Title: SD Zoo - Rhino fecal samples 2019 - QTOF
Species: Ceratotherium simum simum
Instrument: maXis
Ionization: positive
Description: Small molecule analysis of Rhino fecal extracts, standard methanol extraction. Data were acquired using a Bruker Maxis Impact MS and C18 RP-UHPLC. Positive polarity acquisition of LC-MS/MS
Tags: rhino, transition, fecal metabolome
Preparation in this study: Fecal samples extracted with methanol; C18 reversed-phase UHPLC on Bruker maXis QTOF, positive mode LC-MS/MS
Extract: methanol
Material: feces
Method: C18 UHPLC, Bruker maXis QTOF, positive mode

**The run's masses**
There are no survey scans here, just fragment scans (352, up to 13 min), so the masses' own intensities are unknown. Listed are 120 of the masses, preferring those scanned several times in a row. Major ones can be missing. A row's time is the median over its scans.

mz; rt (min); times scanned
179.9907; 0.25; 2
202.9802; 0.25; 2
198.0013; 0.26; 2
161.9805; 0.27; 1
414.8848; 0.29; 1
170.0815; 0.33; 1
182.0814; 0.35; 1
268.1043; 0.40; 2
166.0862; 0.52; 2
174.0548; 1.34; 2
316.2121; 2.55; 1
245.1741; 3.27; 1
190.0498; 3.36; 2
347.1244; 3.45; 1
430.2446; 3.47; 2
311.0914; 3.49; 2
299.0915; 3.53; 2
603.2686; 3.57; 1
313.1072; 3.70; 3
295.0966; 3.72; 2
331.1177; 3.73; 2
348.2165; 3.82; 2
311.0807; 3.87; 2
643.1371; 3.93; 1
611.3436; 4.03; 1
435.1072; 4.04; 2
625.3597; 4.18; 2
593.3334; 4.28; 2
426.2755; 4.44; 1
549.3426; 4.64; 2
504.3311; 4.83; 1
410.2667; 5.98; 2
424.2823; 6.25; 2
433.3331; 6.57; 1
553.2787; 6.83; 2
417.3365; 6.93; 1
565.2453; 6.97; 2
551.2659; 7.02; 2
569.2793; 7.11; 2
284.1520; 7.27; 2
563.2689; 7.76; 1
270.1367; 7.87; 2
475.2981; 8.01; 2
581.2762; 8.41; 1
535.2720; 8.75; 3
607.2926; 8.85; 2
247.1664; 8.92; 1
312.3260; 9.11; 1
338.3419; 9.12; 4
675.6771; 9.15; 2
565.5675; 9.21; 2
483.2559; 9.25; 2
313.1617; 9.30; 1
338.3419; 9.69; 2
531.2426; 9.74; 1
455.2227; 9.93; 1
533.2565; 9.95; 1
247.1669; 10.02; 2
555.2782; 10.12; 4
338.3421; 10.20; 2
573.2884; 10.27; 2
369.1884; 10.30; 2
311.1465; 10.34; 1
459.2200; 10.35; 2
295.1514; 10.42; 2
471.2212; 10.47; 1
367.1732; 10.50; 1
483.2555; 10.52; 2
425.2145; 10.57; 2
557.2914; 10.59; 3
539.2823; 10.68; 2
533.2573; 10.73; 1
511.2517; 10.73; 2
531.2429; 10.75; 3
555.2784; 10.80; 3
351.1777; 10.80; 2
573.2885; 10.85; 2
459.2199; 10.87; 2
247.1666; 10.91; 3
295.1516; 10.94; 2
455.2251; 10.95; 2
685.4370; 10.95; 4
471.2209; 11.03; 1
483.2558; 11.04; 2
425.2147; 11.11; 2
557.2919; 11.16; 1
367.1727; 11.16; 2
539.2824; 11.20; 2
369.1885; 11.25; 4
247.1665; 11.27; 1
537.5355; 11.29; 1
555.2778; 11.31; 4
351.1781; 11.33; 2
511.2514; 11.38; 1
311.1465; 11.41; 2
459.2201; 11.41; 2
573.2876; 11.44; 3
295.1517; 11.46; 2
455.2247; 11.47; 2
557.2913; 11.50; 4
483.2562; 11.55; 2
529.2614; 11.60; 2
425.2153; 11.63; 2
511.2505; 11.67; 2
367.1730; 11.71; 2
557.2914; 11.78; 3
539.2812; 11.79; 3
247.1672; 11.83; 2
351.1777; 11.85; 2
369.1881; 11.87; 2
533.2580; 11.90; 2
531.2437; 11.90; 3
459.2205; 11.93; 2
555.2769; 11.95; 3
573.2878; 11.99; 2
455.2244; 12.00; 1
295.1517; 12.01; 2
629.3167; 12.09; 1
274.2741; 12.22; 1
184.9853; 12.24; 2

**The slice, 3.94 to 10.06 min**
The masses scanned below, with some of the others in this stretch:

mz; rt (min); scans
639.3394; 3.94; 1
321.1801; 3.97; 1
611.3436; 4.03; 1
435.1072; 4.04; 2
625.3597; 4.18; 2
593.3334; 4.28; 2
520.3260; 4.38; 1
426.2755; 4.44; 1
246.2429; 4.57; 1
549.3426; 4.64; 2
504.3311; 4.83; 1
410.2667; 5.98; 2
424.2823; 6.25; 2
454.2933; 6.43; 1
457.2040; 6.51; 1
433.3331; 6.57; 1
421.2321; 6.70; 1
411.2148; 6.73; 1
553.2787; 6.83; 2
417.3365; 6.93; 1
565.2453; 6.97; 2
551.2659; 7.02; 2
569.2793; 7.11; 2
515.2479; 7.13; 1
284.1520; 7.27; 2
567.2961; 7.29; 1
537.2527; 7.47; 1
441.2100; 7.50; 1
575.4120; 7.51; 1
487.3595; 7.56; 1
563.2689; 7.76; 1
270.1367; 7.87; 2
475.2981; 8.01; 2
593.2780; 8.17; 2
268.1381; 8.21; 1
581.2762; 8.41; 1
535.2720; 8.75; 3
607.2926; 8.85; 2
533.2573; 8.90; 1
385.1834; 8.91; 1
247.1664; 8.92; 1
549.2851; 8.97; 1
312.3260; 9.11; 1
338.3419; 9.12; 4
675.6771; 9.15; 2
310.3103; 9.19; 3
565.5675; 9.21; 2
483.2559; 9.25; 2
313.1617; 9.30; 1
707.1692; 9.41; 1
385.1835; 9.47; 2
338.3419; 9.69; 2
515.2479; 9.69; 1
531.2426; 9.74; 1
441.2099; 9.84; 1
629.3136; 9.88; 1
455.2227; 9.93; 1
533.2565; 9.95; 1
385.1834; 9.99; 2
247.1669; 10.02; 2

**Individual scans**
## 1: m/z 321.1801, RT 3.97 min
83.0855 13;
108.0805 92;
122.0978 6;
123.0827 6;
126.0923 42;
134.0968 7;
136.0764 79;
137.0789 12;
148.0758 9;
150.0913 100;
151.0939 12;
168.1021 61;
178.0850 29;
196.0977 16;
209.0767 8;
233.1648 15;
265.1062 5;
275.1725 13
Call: Ion C17H25N2O4+, likely [M+H]+ of C17H24N2O4; structure open. Confidence 0.88.
Assigned peaks: 83.0855 = C6H11+ | 108.0805 = C7H10N+ | 122.0978 = C8H12N+ | 126.0923 = C7H12NO+ | 134.0968 = C9H12N+ | 136.0764 = C8H10NO+ | 148.0758 = C9H10NO+ | 150.0913 = C9H12NO+ | 168.1021 = C9H14NO2+ | 196.0977 = C10H14NO3+ | 233.1648 = C14H21N2O+ (loss of C3H4O3)

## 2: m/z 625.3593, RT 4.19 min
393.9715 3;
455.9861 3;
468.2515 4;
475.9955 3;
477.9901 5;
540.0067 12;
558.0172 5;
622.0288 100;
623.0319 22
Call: The ion is C34H49N4O7+. A better scan would help confirm this. Some main peaks are unassigned, so the spectrum may be mixed.

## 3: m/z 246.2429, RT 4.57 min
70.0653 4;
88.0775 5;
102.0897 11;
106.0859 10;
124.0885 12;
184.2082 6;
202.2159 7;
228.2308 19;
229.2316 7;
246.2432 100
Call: The ion is C14H32NO2+.

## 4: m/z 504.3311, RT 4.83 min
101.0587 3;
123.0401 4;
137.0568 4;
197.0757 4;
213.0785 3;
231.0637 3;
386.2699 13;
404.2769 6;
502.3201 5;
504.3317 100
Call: Best ion formula, uncertain: C27H47NNaO6+. A better scan would help confirm this. Confidence 0.74.
Assigned peaks: 101.0587 = C5H9O2+ | 504.3317 = precursor

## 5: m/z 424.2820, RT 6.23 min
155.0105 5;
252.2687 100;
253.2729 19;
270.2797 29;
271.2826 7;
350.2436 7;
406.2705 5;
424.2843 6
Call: Ion C20H43NO6P+, likely [M+H]+ of C20H42NO6P; structure open. Confidence 0.88. Class: Glycerophospholipids.
Assigned peaks: 155.0105 = C3H8O5P+ | 252.2687 = C17H34N+ | 270.2797 = C17H36NO+ | 350.2436 = C17H37NO4P+ (loss of C3H6O2) | 406.2705 = C20H41NO5P+ (loss of H2O) | 424.2843 = precursor

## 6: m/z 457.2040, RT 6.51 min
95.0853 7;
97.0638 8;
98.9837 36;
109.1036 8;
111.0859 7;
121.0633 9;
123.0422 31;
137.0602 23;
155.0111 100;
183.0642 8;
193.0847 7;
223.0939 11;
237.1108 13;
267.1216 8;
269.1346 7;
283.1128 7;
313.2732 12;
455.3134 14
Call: Fragments with one fitting formula: 95.0853 C7H11+. Tentative formulas, best first: C20H34NaO10+, score 0.14.

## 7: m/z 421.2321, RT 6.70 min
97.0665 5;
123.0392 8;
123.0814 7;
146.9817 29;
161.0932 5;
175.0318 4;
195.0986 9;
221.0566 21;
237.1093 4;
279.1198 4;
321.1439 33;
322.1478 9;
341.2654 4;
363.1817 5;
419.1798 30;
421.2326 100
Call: The ion is C18H39NaO7P+. A better scan would help confirm this.

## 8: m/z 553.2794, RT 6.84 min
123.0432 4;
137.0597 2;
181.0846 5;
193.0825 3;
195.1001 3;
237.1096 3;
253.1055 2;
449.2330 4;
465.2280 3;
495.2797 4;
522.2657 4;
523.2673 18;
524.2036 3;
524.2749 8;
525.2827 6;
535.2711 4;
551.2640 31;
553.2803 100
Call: Best ion formula, uncertain: C30H42NaO8+. A better scan would help confirm this. Confidence 0.76.
Assigned peaks: 523.2673 = C29H40NaO7+ (loss of CH2O) | 525.2827 = C29H42NaO7+ (loss of CO) | 535.2711 = C30H40NaO7+ (loss of H2O) | 553.2803 = precursor

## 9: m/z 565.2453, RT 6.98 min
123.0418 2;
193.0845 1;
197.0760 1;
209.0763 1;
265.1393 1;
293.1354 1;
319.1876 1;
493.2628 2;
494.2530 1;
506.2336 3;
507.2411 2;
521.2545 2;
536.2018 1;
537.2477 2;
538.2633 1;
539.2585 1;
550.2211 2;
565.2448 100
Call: Best ion formula, uncertain: C33H33N4O5+. Confidence 0.77. Class: Tetrapyrroles and derivatives. A better scan would help confirm this.
Assigned peaks: 493.2628 = C31H33N4O2+ (loss of C2O3) | 507.2411 = C31H31N4O3+ (loss of C2H2O2) | 521.2545 = C32H33N4O3+ (loss of CO2) | 537.2477 = C32H33N4O4+ (loss of CO) | 565.2448 = precursor

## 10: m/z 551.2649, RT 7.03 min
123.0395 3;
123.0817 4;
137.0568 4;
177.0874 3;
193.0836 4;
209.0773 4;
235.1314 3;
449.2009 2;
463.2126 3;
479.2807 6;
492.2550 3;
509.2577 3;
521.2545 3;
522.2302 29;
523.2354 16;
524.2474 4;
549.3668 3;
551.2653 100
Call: Ion C33H35N4O4+, likely [M+H]+ of C33H34N4O4; structure open. Confidence 0.70. Class: Tetrapyrroles and derivatives. A better scan would help confirm this.
Possible structures for C33H34N4O4 [M+H]+ (probability): CCCC1=C(C)c2cc3nc(cc4[nH]c(cc5[nH]c6c(c1n2)C(=O)OC(=O)c6c5C)C(CC)C4C)C(C(C)=O)=C3C (0.12) | CCC1=C(C)C2=NC1=CC1=NC3=C(C(=O)OC(=O)C3=C1C)C1=NC(=CC3=NC(=C2)C(CC)=C3C)C(C)C1CCCO (in silico) (0.03) | something else (0.85)
Assigned peaks: 123.0817 = C8H11O+ | 177.0874 = C6H13N2O4+ | 449.2009 = C28H25N4O2+ | 463.2126 = C29H27N4O2+ (loss of C4H8O2) | 479.2807 = C31H35N4O+ (loss of C2O3) | 509.2577 = C31H33N4O3+ (loss of C2H2O) | 521.2545 = C32H33N4O3+ (loss of CH2O) | 523.2354 = C31H31N4O4+ (loss of C2H4) | 551.2653 = precursor

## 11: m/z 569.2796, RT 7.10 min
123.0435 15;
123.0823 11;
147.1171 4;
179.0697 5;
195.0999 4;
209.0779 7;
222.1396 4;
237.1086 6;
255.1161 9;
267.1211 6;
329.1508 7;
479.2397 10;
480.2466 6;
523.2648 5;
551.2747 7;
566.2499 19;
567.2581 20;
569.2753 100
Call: Best ion formula, uncertain: C33H37N4O5+. A better scan would help confirm this. Confidence 0.76.
Assigned peaks: 147.1171 = C11H15+ | 329.1508 = C18H21N2O4+ | 480.2466 = C27H34N3O5+ (loss of C6H3N) | 569.2753 = precursor

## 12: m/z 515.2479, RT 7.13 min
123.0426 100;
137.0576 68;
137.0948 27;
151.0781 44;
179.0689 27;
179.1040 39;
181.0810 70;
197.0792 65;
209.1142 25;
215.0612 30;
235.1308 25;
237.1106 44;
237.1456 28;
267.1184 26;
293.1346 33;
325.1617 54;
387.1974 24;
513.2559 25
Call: Best ion formula, uncertain: C23H40NaO11+. A better scan would help confirm this. Confidence 0.75.
Assigned peaks: 137.0948 = C7H14NaO+ | 179.1040 = C9H16NaO2+ | 209.1142 = C10H18NaO3+ | 237.1456 = C12H22NaO3+ | 293.1346 = C14H22NaO5+ | 325.1617 = C15H26NaO6+ | 387.1974 = C17H32NaO8+

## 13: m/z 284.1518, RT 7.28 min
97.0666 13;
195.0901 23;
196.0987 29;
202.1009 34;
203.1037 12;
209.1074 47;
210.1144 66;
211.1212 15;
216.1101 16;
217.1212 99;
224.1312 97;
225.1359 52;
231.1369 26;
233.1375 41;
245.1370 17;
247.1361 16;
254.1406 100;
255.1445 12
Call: Mass differences fit CH2O to 254.1406, C2H4O2 to 224.1312.

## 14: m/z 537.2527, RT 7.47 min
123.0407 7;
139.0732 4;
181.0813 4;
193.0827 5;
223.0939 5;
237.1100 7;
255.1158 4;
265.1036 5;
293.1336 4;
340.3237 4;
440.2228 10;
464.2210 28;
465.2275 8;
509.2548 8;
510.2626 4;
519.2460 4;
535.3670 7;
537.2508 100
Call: Best ion formula, uncertain: C32H33N4O4+. A better scan would help confirm this. Confidence 0.74.
Possible structures for C32H32N4O4 [M+H]+ (probability): C=Cc1c(C)c2cc3nc(cc4[nH]c(cc5nc(cc1[nH]2)C(C)=C5CC)c(C)c4C(=O)O)C(CCC(=O)O)=C3C (0.07) | CCC1=C(C)C2=CC3=NC(=CC4=NC(=CC5=NC(=CC1=N2)C(C)=C5)C(C)=C4CCC(=O)O)C(CCC(=O)O)=C3C (0.04) | something else (0.89)
Assigned peaks: 265.1036 = C21H13+ | 293.1336 = C23H17+ | 440.2228 = C29H30NO3+ (loss of C3H3N3O) | 464.2210 = C31H30NO3+ (loss of CH3N3O) | 465.2275 = C29H29N4O2+ (loss of C3H4O2) | 509.2548 = C31H33N4O3+ (loss of CO) | 537.2508 = precursor

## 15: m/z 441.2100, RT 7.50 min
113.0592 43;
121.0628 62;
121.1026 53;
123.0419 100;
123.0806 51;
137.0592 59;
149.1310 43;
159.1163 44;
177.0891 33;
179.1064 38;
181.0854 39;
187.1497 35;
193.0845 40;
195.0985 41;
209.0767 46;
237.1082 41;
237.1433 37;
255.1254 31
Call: Ion C20H34NaO9+, likely [M+Na]+ of C20H34O9; structure open. A better scan would help confirm this. Confidence 0.81.
Assigned peaks: 113.0592 = C6H9O2+ | 121.1026 = C9H13+ | 123.0806 = C8H11O+ | 159.1163 = C12H15+ | 177.0891 = C9H14NaO2+ | 179.1064 = C11H15O2+ | 187.1497 = C14H19+

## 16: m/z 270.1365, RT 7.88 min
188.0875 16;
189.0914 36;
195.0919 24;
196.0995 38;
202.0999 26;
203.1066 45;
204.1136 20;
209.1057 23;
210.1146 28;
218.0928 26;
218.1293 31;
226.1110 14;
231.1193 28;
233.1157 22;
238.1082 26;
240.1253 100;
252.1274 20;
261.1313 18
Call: Mass differences fit H2O to 252.1274, CH2O to 240.1253, C2H4O2 to 210.1146.

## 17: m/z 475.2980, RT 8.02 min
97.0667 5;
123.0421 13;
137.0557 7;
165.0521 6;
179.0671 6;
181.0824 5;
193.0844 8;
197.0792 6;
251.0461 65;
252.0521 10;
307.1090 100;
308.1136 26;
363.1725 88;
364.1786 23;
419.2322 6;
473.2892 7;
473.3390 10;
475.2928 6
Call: Ion C28H44O4P+, likely [M+H]+ of C28H43O4P; structure open. Confidence 0.86.
Possible structures for C28H43O4P [M+H]+ (probability): bis(2,4-ditert-butylphenyl) hydrogen phosphate, CC(C)(C)c1ccc(OP(=O)(O)Oc2ccc(C(C)(C)C)cc2C(C)(C)C)c(C(C)(C)C)c1 (0.44) | bis(2,6-ditert-butylphenyl) hydrogen phosphate, CC(C)(C)c1cccc(C(C)(C)C)c1OP(=O)(O)Oc1c(C(C)(C)C)cccc1C(C)(C)C (0.07) | bis(4-tert-butylphenyl) 2-ethylhexyl phosphate, CCCCC(CC)COP(=O)(Oc1ccc(C(C)(C)C)cc1)Oc1ccc(C(C)(C)C)cc1 (0.04) | CC(C)(C)CC(C)(C)c1ccc(OP(=O)(O)Oc2ccc(C(C)(C)CC(C)(C)C)cc2)cc1 (0.03) | something else (0.42)
Assigned peaks: 251.0461 = C12H12O4P+ | 307.1090 = C16H20O4P+ | 363.1725 = C20H28O4P+ | 419.2322 = C24H36O4P+ (loss of C4H8)

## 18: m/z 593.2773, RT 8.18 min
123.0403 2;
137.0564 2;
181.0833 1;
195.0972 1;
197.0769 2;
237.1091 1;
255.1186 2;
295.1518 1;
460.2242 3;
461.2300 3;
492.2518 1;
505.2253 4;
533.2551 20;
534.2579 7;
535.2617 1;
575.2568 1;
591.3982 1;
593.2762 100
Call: Best ion formula, uncertain: C32H42NaO9+. A better scan would help confirm this. Confidence 0.69.
Assigned peaks: 461.2300 = C27H34NaO5+ | 505.2253 = C30H33O7+ | 593.2762 = precursor

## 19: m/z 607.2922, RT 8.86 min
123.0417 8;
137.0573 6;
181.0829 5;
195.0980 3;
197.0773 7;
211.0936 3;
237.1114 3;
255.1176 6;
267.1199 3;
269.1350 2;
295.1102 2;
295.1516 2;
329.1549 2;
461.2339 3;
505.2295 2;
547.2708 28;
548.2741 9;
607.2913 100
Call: Best ion formula, uncertain: C36H39N4O5+. A better scan would help confirm this. Confidence 0.66.
Assigned peaks: 269.1350 = C21H17+ | 329.1549 = C23H21O2+ | 461.2339 = C30H29N4O+ | 547.2708 = C34H35N4O3+ (loss of C2H4O2) | 607.2913 = precursor

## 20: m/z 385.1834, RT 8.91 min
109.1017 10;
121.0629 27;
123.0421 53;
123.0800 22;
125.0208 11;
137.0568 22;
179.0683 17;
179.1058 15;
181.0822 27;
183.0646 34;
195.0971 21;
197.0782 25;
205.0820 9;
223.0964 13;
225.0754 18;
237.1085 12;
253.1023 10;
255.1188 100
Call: Best ion formula, uncertain: C17H30NaO8+. Confidence 0.60.
Assigned peaks: 109.1017 = C8H13+ | 123.0800 = C8H11O+ | 125.0208 = C4H6NaO3+ | 225.0754 = C9H14NaO5+

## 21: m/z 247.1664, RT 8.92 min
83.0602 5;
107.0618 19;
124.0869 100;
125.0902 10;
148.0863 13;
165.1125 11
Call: Best ion formula, uncertain: C12H19N6+. Confidence 0.74.
Assigned peaks: 83.0602 = C4H7N2+ | 107.0618 = C6H7N2+ | 124.0869 = C6H10N3+ | 148.0863 = C8H10N3+ (loss of C4H9N3) | 165.1125 = C8H13N4+ (loss of C4H6N2)

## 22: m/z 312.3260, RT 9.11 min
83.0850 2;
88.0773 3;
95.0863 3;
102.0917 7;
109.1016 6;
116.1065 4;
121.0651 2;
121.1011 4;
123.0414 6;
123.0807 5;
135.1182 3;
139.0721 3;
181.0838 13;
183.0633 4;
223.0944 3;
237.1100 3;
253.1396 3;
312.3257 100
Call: The ion is C20H42NO+. A better scan would help confirm this.

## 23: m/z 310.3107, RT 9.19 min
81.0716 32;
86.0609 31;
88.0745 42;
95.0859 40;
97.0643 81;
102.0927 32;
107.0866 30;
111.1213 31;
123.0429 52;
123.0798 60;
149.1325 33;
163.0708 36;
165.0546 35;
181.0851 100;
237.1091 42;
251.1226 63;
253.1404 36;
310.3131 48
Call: Best ion formula, uncertain: C20H40NO+. A better scan would help confirm this. Some main peaks are unassigned, so the spectrum may be mixed.

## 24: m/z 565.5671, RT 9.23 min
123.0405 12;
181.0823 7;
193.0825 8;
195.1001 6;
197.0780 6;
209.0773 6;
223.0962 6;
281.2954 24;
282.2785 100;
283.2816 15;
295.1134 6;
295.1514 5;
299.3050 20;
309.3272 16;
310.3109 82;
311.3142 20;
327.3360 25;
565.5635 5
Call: [M+H]+ of C36H72N2O2; probably N-[2-(hexadecanoylamino)ethyl]octadecanamide, CCCCCCCCCCCCCCCCCC(=O)NCCNC(=O)CCCCCCCCCCCCCCC or a near isomer. Confidence 0.71.
Assigned peaks: 281.2954 = C18H37N2+ | 282.2785 = C18H36NO+ | 299.3050 = C18H39N2O+ | 309.3272 = C20H41N2+ | 310.3109 = C20H40NO+ | 327.3360 = C20H43N2O+ | 565.5635 = precursor

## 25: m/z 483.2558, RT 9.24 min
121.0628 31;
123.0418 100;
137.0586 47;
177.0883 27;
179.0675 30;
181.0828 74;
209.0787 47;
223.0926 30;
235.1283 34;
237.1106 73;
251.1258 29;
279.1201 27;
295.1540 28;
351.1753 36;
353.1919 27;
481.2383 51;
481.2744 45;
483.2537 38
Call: Best ion formula, uncertain: C23H40NaO9+. A better scan would help confirm this. Confidence 0.65.
Assigned peaks: 177.0883 = C9H14NaO2+ | 251.1258 = C12H20NaO4+ | 279.1201 = C13H20NaO5+ | 353.1919 = C17H30NaO6+ | 483.2537 = precursor

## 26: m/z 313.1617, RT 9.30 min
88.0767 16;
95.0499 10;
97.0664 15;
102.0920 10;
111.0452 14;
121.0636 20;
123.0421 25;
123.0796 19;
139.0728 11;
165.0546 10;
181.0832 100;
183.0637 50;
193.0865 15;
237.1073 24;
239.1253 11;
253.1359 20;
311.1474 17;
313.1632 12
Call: Ion C14H26NaO6+, likely [M+Na]+ of C14H26O6; structure open. Confidence 0.71.
Assigned peaks: 95.0499 = C6H7O+ | 111.0452 = C6H7O2+ | 123.0796 = C8H11O+ | 139.0728 = C6H12NaO2+ | 239.1253 = C11H20NaO4+ (loss of C3H6O2) | 313.1632 = precursor

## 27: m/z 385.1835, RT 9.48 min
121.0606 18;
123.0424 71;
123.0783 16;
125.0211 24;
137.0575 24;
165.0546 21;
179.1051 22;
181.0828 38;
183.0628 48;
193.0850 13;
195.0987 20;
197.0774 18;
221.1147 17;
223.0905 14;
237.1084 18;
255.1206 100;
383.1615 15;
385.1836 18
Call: Best ion formula, uncertain: C17H30NaO8+. Confidence 0.60.
Assigned peaks: 123.0783 = C6H12NaO+ | 125.0211 = C4H6NaO3+ | 179.1051 = C9H16NaO2+ | 221.1147 = C11H18NaO3+ | 385.1836 = precursor

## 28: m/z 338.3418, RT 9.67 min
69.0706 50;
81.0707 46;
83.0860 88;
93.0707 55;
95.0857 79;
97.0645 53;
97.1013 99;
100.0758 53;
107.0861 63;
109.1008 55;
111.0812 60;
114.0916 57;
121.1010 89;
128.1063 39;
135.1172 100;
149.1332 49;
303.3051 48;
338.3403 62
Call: Ion C22H44NO+, likely [M+H]+ of C22H43NO; structure open. Confidence 0.95. Class: Fatty Acyls.
Assigned peaks: 69.0706 = C5H9+ | 81.0707 = C6H9+ | 83.0860 = C6H11+ | 93.0707 = C7H9+ | 95.0857 = C7H11+ | 97.0645 = C6H9O+ | 97.1013 = C7H13+ | 100.0758 = C5H10NO+ | 107.0861 = C8H11+ | 109.1008 = C8H13+ | 111.0812 = C7H11O+ | 114.0916 = C6H12NO+ | 121.1010 = C9H13+ | 128.1063 = C7H14NO+ | 135.1172 = C10H15+ | 149.1332 = C11H17+ | 303.3051 = C22H39+ (loss of H2O + NH3) | 338.3403 = precursor

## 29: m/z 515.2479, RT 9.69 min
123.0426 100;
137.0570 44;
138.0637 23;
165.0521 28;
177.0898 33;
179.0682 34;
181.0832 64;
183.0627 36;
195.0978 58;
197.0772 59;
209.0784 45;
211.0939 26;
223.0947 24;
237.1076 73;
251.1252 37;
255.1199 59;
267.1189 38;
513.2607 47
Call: Best ion formula, uncertain: C23H40NaO11+. A better scan would help confirm this. Confidence 0.73.
Assigned peaks: 177.0898 = C9H14NaO2+ | 211.0939 = C9H16NaO4+ | 223.0947 = C10H16NaO4+ | 251.1252 = C12H20NaO4+

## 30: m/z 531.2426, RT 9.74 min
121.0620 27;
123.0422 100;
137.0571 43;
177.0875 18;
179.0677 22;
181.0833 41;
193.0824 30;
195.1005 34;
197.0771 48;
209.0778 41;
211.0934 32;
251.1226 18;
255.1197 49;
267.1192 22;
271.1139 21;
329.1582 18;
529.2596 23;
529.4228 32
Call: Not annotated.

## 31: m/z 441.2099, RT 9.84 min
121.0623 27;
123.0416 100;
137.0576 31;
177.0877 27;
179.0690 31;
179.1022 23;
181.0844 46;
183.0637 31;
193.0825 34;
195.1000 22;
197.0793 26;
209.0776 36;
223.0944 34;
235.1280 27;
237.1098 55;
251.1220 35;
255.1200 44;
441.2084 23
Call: Ion C20H34NaO9+, likely [M+Na]+ of C20H34O9; structure open. A better scan would help confirm this. Confidence 0.78.
Assigned peaks: 177.0877 = C9H14NaO2+ | 223.0944 = C10H16NaO4+ | 441.2084 = precursor

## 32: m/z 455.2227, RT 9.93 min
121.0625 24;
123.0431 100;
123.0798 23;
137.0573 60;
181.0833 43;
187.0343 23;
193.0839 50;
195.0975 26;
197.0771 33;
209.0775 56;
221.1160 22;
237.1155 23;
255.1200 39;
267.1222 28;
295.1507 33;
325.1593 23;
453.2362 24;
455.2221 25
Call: Ion C21H36NaO9+, likely [M+Na]+ of C21H36O9; structure open. Confidence 0.87.
Assigned peaks: 123.0798 = C8H11O+ | 455.2221 = precursor

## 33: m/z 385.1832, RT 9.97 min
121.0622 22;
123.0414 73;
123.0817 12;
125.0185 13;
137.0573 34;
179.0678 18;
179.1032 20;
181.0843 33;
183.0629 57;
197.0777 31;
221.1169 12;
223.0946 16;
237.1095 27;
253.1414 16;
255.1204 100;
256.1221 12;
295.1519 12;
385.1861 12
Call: Best ion formula, uncertain: C17H30NaO8+. Confidence 0.60.
Assigned peaks: 123.0817 = C8H11O+ | 179.1032 = C9H16NaO2+ | 221.1169 = C11H18NaO3+ | 223.0946 = C10H16NaO4+ | 253.1414 = C12H22NaO4+ | 385.1861 = precursor

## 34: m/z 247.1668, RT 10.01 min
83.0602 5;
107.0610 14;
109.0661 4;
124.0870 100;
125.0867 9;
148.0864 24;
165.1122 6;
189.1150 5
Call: Best ion formula, uncertain: C12H19N6+. Confidence 0.74.
Assigned peaks: 83.0602 = C4H7N2+ | 107.0610 = C6H7N2+ | 124.0870 = C6H10N3+ | 148.0864 = C8H10N3+ (loss of C4H9N3) | 189.1150 = C10H13N4+ (loss of C2H6N2)

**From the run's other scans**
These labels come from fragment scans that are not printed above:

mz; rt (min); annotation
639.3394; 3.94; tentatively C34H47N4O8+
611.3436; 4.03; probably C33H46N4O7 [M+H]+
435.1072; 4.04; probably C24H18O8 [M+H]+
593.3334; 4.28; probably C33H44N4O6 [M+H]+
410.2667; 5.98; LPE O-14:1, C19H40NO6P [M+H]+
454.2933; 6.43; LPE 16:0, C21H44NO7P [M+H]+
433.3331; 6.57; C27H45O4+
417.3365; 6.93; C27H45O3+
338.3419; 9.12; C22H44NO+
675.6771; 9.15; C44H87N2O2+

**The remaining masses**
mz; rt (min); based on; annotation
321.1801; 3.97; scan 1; probably C17H24N2O4 [M+H]+
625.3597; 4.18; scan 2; probably C34H49N4O7+ (the spectrum may be mixed)
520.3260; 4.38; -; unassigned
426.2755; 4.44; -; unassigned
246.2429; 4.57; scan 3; probably C14H32NO2+
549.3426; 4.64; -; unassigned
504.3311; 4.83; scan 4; tentatively C27H47NNaO6+
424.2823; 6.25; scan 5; probably C20H42NO6P [M+H]+
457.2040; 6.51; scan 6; unassigned
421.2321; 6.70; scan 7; probably C18H39NaO7P+
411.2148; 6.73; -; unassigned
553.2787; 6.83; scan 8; tentatively C30H42NaO8+
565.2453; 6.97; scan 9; tentatively C33H33N4O5+
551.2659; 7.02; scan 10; probably C33H34N4O4 [M+H]+
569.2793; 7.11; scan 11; tentatively C33H37N4O5+
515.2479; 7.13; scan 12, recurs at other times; tentatively C23H40NaO11+ (perhaps background, or a peak's tail)
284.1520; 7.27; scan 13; unassigned
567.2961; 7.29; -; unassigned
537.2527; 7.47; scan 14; tentatively C32H33N4O4+
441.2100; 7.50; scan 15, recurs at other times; probably C20H34O9 [M+Na]+ (perhaps background, or a peak's tail)
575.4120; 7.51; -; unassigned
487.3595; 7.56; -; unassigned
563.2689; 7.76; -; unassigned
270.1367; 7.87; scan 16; unassigned
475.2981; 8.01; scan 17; probably C28H43O4P [M+H]+
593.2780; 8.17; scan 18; tentatively C32H42NaO9+
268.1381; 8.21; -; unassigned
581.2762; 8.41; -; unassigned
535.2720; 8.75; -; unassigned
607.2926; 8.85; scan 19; tentatively C36H39N4O5+
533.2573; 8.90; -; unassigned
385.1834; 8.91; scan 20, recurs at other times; tentatively C17H30NaO8+ (perhaps background, or a peak's tail)
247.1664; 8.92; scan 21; tentatively C12H19N6+
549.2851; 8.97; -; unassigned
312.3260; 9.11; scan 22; probably C20H42NO+
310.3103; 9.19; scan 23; tentatively C20H40NO+ (the spectrum may be mixed)
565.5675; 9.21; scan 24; likely N-[2-(hexadecanoylamino)ethyl]octadecanamide or an isomer, C36H72N2O2 [M+H]+, usually a lab contaminant
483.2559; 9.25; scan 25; tentatively C23H40NaO9+
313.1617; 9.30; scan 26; probably C14H26O6 [M+Na]+
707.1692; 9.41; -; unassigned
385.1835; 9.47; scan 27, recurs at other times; tentatively C17H30NaO8+ (perhaps background, or a peak's tail)
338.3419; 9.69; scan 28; probably C22H43NO [M+H]+
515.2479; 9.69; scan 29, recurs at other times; tentatively C23H40NaO11+ (perhaps background, or a peak's tail)
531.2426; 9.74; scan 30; unassigned
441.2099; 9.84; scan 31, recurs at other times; probably C20H34O9 [M+Na]+ (perhaps background, or a peak's tail)
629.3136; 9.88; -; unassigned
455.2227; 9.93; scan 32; probably C21H36O9 [M+Na]+
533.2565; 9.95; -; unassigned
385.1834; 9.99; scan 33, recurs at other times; tentatively C17H30NaO8+ (perhaps background, or a peak's tail)
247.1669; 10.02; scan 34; tentatively C12H19N6+